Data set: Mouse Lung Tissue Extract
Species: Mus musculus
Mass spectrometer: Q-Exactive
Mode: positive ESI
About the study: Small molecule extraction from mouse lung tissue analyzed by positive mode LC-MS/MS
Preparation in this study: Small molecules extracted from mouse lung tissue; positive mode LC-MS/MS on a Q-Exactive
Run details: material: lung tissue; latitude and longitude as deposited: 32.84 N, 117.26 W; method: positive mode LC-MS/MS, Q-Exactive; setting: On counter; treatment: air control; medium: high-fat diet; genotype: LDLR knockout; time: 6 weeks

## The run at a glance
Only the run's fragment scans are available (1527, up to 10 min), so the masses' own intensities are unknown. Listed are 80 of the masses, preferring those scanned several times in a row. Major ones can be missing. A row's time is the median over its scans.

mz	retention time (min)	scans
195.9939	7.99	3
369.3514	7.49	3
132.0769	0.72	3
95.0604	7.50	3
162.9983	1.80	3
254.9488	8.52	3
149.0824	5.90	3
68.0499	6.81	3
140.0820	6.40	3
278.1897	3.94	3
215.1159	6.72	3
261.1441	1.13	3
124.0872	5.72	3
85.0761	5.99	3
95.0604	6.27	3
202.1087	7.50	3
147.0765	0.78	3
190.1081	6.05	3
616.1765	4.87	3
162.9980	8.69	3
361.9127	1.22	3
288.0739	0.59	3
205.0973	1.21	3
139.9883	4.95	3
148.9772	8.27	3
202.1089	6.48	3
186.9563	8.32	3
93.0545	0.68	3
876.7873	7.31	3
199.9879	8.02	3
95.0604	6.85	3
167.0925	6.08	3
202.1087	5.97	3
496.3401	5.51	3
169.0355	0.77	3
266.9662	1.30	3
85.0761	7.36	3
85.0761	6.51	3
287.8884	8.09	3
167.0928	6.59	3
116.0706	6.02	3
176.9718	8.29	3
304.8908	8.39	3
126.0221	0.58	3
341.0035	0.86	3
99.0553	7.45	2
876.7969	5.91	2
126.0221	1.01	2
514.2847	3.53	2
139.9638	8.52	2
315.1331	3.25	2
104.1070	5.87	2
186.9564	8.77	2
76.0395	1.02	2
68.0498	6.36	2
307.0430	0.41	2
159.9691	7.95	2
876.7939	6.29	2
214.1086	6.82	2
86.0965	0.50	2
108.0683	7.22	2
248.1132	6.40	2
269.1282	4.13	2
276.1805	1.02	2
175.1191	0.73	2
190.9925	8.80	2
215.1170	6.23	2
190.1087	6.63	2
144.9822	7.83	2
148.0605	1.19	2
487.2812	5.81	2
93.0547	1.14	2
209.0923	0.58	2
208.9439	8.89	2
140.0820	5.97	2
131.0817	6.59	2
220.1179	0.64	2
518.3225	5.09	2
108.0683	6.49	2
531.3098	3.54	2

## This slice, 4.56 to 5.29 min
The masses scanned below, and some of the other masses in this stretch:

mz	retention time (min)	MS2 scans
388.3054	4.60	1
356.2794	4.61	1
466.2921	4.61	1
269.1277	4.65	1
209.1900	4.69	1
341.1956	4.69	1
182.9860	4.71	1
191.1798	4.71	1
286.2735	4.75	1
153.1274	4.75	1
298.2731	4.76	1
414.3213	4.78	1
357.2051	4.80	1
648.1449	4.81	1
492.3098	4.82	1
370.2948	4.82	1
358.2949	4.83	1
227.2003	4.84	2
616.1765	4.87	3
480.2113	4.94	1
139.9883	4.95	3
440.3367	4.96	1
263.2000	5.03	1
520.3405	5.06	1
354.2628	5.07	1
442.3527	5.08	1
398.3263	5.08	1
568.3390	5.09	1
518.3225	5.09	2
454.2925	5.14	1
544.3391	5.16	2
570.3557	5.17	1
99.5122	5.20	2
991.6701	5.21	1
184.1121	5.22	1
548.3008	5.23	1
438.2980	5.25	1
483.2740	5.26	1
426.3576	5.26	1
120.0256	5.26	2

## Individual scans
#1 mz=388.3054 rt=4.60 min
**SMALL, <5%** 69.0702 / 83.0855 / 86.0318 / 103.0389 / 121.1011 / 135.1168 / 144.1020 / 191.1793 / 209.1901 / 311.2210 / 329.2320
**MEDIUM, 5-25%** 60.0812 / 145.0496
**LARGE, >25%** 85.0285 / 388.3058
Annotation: acylcarnitine; CAR 14:0;O; C21H41NO5; [M+H]+.
Fragment ions: 60.0812 = C3H10N+; 85.0285 = C4H5O2+; 145.0496 = C6H9O4+; 388.3058 = C21H42NO5+ (precursor)

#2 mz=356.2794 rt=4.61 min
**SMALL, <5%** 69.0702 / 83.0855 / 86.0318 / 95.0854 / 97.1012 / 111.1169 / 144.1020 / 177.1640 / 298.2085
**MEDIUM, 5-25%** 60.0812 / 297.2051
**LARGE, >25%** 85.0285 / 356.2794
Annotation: Lipid: CAR 13:1 (C20H37NO4, [M+H]+).
Fragment ions: 60.0812 = C3H10N+; 85.0285 = C4H5O2+; 297.2051 = C17H29O4+ (loss of C3H9N); 356.2794 = C20H38NO4+ (precursor)

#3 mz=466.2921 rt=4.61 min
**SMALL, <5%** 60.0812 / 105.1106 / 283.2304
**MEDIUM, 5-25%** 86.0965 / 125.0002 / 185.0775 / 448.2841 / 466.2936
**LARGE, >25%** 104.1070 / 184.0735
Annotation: Fragments are those of a lysophosphatidylcholine. Mass fits LPC 14:1, C22H44NO7P, as [M+H]+.
Fragment ions: 60.0812 = C3H10N+; 86.0965 = C5H12N+; 104.1070 = C5H14NO+; 125.0002 = C2H6O4P+; 184.0735 = C5H15NO4P+; 448.2841 = C22H43NO6P+ (loss of H2O); 466.2936 = C22H45NO7P+ (precursor)

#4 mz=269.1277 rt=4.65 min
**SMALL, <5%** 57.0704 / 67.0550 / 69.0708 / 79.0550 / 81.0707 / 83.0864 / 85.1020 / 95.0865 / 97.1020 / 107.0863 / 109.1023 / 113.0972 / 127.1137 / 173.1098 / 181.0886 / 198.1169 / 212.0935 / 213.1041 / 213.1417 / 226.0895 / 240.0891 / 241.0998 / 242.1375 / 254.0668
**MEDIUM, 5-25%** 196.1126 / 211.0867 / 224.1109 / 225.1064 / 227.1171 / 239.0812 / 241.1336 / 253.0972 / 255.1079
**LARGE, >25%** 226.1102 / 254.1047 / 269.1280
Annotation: Likely formula C16H16N2O2 ([M+H]+, ion C16H17N2O2+). (p = 0.92).
Fragment ions: 57.0704 = C4H9+; 196.1126 = C14H14N+ (loss of C2H3NO2); 211.0867 = C13H11N2O+ (loss of C3H6O); 226.1102 = C14H14N2O+•; 227.1171 = C14H15N2O+ (loss of C2H2O); 239.0812 = C14H11N2O2+ (loss of C2H6); 241.1336 = C15H17N2O+ (loss of CO); 253.0972 = C15H13N2O2+ (loss of CH4); 254.1047 = C15H14N2O2+•; 269.1280 = C16H17N2O2+ (precursor)
Ranked candidates for C16H16N2O2 [M+H]+: 17% C=C1C=C(C)c2cc3c(C)cc(O)nc3c(O)c2N1C; 8% CC1=CC(C)N2C(=O)C3=C4C(C)=CC(C)N4C(=O)C3=C12; 8% CC1=C(C)CC2=C(C1)C(=O)c1nc(C)c(C)nc1C2=O; 3% CC1(C)C(=O)Nc2cc3c4c([nH]c3cc21)C(=O)CCC4 (in silico); 64% not listed

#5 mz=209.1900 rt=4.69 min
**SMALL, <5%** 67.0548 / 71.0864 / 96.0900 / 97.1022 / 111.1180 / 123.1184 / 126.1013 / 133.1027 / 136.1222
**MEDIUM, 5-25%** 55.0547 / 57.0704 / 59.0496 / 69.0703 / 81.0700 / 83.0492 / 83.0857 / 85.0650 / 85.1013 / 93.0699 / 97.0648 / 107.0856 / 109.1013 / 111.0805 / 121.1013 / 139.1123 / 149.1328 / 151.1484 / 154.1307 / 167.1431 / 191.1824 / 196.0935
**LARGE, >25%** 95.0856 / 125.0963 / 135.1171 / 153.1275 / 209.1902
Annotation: The ion is C14H25O+. (p = 1.00).
Fragment ions: 55.0547 = C4H7+; 57.0704 = C4H9+; 59.0496 = C3H7O+; 69.0703 = C5H9+; 71.0864 = C5H11+; 81.0700 = C6H9+; 83.0492 = C5H7O+; 83.0857 = C6H11+; 85.0650 = C5H9O+; 85.1013 = C6H13+; 93.0699 = C7H9+; 95.0856 = C7H11+; 97.0648 = C6H9O+; 97.1022 = C7H13+; 107.0856 = C8H11+; 109.1013 = C8H13+; 111.0805 = C7H11O+ (loss of C7H14); 121.1013 = C9H13+ (loss of C5H12O); 125.0963 = C8H13O+ (loss of C6H12); 135.1171 = C10H15+ (loss of C4H10O); 139.1123 = C9H15O+ (loss of C5H10); 149.1328 = C11H17+ (loss of C3H8O); 151.1484 = C11H19+ (loss of C3H6O); 153.1275 = C10H17O+ (loss of C4H8); 167.1431 = C11H19O+ (loss of C3H6); 209.1902 = C14H25O+ (precursor)

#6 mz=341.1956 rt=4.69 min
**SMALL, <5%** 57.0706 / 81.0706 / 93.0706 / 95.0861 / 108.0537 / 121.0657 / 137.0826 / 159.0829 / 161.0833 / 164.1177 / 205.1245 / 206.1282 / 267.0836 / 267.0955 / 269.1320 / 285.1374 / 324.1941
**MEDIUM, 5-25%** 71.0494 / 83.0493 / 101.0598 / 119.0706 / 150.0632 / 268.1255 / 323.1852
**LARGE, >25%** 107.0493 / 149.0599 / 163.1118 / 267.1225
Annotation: The ion is C18H29O6+. (p = 1.00). Likely class: Benzene and substituted derivatives.
Fragment ions: 71.0494 = C4H7O+; 83.0493 = C5H7O+; 101.0598 = C5H9O2+; 107.0493 = C7H7O+; 119.0706 = C5H11O3+; 149.0599 = C9H9O2+; 163.1118 = C11H15O+; 267.1225 = C14H19O5+ (loss of C4H10O); 323.1852 = C18H27O5+ (loss of H2O)

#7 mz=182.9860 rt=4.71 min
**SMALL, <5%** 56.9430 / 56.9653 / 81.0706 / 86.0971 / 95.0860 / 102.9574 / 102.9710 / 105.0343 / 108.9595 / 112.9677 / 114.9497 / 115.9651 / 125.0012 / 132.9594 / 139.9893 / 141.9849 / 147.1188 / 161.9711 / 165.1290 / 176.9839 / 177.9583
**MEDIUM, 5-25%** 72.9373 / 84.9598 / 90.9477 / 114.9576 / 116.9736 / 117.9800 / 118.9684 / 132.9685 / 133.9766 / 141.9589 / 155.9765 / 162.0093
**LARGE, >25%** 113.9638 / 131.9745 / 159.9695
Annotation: Likely inorganic or metal-containing ion. (p = 0.80)

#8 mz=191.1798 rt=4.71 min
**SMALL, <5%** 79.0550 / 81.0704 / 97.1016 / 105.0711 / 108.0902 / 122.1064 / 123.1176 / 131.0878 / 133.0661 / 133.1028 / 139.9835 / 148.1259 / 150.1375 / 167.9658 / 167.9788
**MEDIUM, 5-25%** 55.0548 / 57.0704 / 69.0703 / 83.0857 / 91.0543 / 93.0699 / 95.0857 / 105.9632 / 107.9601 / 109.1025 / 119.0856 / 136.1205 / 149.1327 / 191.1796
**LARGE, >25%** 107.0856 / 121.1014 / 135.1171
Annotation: The ion is C14H23+. (p = 1.00).
Fragment ions: 55.0548 = C4H7+; 57.0704 = C4H9+; 69.0703 = C5H9+; 83.0857 = C6H11+; 91.0543 = C7H7+; 93.0699 = C7H9+ (loss of C7H14); 95.0857 = C7H11+ (loss of C7H12); 107.0856 = C8H11+ (loss of C6H12); 119.0856 = C9H11+ (loss of C5H12); 121.1014 = C9H13+ (loss of C5H10); 135.1171 = C10H15+ (loss of C4H8); 149.1327 = C11H17+ (loss of C3H6); 191.1796 = C14H23+ (precursor)

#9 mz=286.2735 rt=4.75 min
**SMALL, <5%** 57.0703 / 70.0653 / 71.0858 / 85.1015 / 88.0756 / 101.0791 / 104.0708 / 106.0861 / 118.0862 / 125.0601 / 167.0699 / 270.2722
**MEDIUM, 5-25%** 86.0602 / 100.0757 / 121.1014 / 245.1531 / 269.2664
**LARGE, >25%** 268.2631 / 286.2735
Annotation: Likely formula C17H35NO2 ([M+H]+, ion C17H36NO2+). (p = 0.87).
Fragment ions: 86.0602 = C4H8NO+; 100.0757 = C5H10NO+; 121.1014 = C9H13+; 268.2631 = C17H34NO+ (loss of H2O); 286.2735 = C17H36NO2+ (precursor)

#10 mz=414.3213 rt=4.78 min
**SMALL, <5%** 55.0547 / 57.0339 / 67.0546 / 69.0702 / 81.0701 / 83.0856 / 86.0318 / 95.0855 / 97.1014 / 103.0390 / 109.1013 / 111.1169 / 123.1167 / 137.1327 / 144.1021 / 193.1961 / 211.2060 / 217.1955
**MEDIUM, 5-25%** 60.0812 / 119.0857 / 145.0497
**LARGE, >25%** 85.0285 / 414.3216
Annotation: CAR 16:1;O, C23H43NO5, [M+H]+; acylcarnitine by its class-specific fragments.
Fragment ions: 60.0812 = C3H10N+; 85.0285 = C4H5O2+; 95.0855 = C7H11+; 119.0857 = C9H11+; 144.1021 = C7H14NO2+; 145.0497 = C6H9O4+; 414.3216 = C23H44NO5+ (precursor)

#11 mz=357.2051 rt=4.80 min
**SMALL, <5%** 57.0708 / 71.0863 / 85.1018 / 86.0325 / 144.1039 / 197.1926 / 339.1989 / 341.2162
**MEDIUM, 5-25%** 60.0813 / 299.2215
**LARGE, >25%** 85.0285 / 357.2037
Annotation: Tentative composition C20H30NaO4+. This ion alone may not settle the call. (p = 0.52).
Fragment ions: 85.0285 = C4H5O2+; 357.2037 = C20H30NaO4+ (precursor)

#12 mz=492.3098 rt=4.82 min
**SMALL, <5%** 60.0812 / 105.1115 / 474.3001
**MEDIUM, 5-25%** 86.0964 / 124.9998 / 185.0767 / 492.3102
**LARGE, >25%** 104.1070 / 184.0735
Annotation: Lipid: LPC 16:2 (C24H46NO7P, [M+H]+). The chain is known only by its carbons and double bonds.
Fragment ions: 86.0964 = C5H12N+; 104.1070 = C5H14NO+; 124.9998 = C2H6O4P+; 184.0735 = C5H15NO4P+; 492.3102 = C24H47NO7P+ (precursor)

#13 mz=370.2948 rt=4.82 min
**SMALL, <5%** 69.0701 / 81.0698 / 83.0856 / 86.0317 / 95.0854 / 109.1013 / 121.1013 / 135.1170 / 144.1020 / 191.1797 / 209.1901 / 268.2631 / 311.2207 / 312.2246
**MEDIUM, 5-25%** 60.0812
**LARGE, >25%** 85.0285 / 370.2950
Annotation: acylcarnitine; CAR 14:1; C21H39NO4; [M+H]+.
Fragment ions: 60.0812 = C3H10N+; 85.0285 = C4H5O2+; 311.2207 = C18H31O4+ (loss of C3H9N); 370.2950 = C21H40NO4+ (precursor)

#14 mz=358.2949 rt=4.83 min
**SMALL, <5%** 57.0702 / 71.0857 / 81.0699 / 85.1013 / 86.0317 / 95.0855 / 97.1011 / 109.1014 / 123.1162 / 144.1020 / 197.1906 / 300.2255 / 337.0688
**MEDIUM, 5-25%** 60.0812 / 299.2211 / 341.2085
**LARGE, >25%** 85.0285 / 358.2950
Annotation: Fragments are those of a acylcarnitine. Mass fits CAR 13:0, C20H39NO4, as [M+H]+. The spectrum gives chain length, not branching or attachment site.
Fragment ions: 60.0812 = C3H10N+; 85.0285 = C4H5O2+; 299.2211 = C17H31O4+ (loss of C3H9N); 358.2950 = C20H40NO4+ (precursor)

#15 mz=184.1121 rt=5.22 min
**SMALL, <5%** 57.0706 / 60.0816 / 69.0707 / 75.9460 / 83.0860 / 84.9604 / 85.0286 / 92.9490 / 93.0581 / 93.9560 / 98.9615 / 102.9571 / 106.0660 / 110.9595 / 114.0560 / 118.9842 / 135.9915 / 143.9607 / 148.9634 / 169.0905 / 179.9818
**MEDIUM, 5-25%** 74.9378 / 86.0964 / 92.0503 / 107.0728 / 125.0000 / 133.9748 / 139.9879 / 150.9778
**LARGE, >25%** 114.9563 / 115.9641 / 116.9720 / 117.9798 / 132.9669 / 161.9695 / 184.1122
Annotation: Small ions: 92.0503 C6H6N+. Formula: undetermined. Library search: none.

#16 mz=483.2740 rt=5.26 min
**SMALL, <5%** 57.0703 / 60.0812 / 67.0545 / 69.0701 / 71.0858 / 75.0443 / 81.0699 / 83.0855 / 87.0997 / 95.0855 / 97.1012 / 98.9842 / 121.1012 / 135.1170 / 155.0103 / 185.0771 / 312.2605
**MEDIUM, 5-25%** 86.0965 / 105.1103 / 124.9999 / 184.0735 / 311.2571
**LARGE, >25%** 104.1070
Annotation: Small ions: 104.1070 C5H14NO+, 86.0965 C5H12N+. Formula: undetermined. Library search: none.

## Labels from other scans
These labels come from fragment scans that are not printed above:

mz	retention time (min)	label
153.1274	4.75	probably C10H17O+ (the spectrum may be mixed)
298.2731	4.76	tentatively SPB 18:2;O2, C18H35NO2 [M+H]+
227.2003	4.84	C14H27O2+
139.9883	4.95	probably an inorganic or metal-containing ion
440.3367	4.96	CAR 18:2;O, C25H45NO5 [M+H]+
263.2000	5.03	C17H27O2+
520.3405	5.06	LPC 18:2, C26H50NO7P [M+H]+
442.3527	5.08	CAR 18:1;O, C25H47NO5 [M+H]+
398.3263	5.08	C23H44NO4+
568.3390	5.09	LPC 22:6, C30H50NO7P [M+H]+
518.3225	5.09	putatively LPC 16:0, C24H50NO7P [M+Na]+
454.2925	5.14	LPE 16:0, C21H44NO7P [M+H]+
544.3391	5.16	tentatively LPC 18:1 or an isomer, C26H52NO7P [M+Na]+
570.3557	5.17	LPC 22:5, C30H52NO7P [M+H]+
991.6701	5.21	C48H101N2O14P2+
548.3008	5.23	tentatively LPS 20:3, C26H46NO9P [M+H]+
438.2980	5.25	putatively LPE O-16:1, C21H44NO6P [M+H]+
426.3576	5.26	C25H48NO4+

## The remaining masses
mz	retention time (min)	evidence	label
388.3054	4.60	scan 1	CAR 14:0;O, C21H41NO5 [M+H]+
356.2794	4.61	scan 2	CAR 13:1, C20H37NO4 [M+H]+
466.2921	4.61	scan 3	LPC 14:1, C22H44NO7P [M+H]+
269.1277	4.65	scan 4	probably C16H16N2O2 [M+H]+
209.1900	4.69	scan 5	C14H25O+
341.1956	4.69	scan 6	C18H29O6+
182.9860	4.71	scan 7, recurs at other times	probably an inorganic or metal-containing ion (perhaps background, or a peak's tail)
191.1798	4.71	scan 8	C14H23+
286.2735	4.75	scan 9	probably C17H35NO2 [M+H]+
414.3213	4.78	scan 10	CAR 16:1;O, C23H43NO5 [M+H]+
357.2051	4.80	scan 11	tentatively C20H30NaO4+
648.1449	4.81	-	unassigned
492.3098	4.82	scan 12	LPC 16:2, C24H46NO7P [M+H]+
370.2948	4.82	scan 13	CAR 14:1, C21H39NO4 [M+H]+
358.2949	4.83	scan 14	CAR 13:0, C20H39NO4 [M+H]+
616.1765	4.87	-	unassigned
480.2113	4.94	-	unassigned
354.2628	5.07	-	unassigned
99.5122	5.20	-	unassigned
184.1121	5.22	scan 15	unassigned
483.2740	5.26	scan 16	unassigned
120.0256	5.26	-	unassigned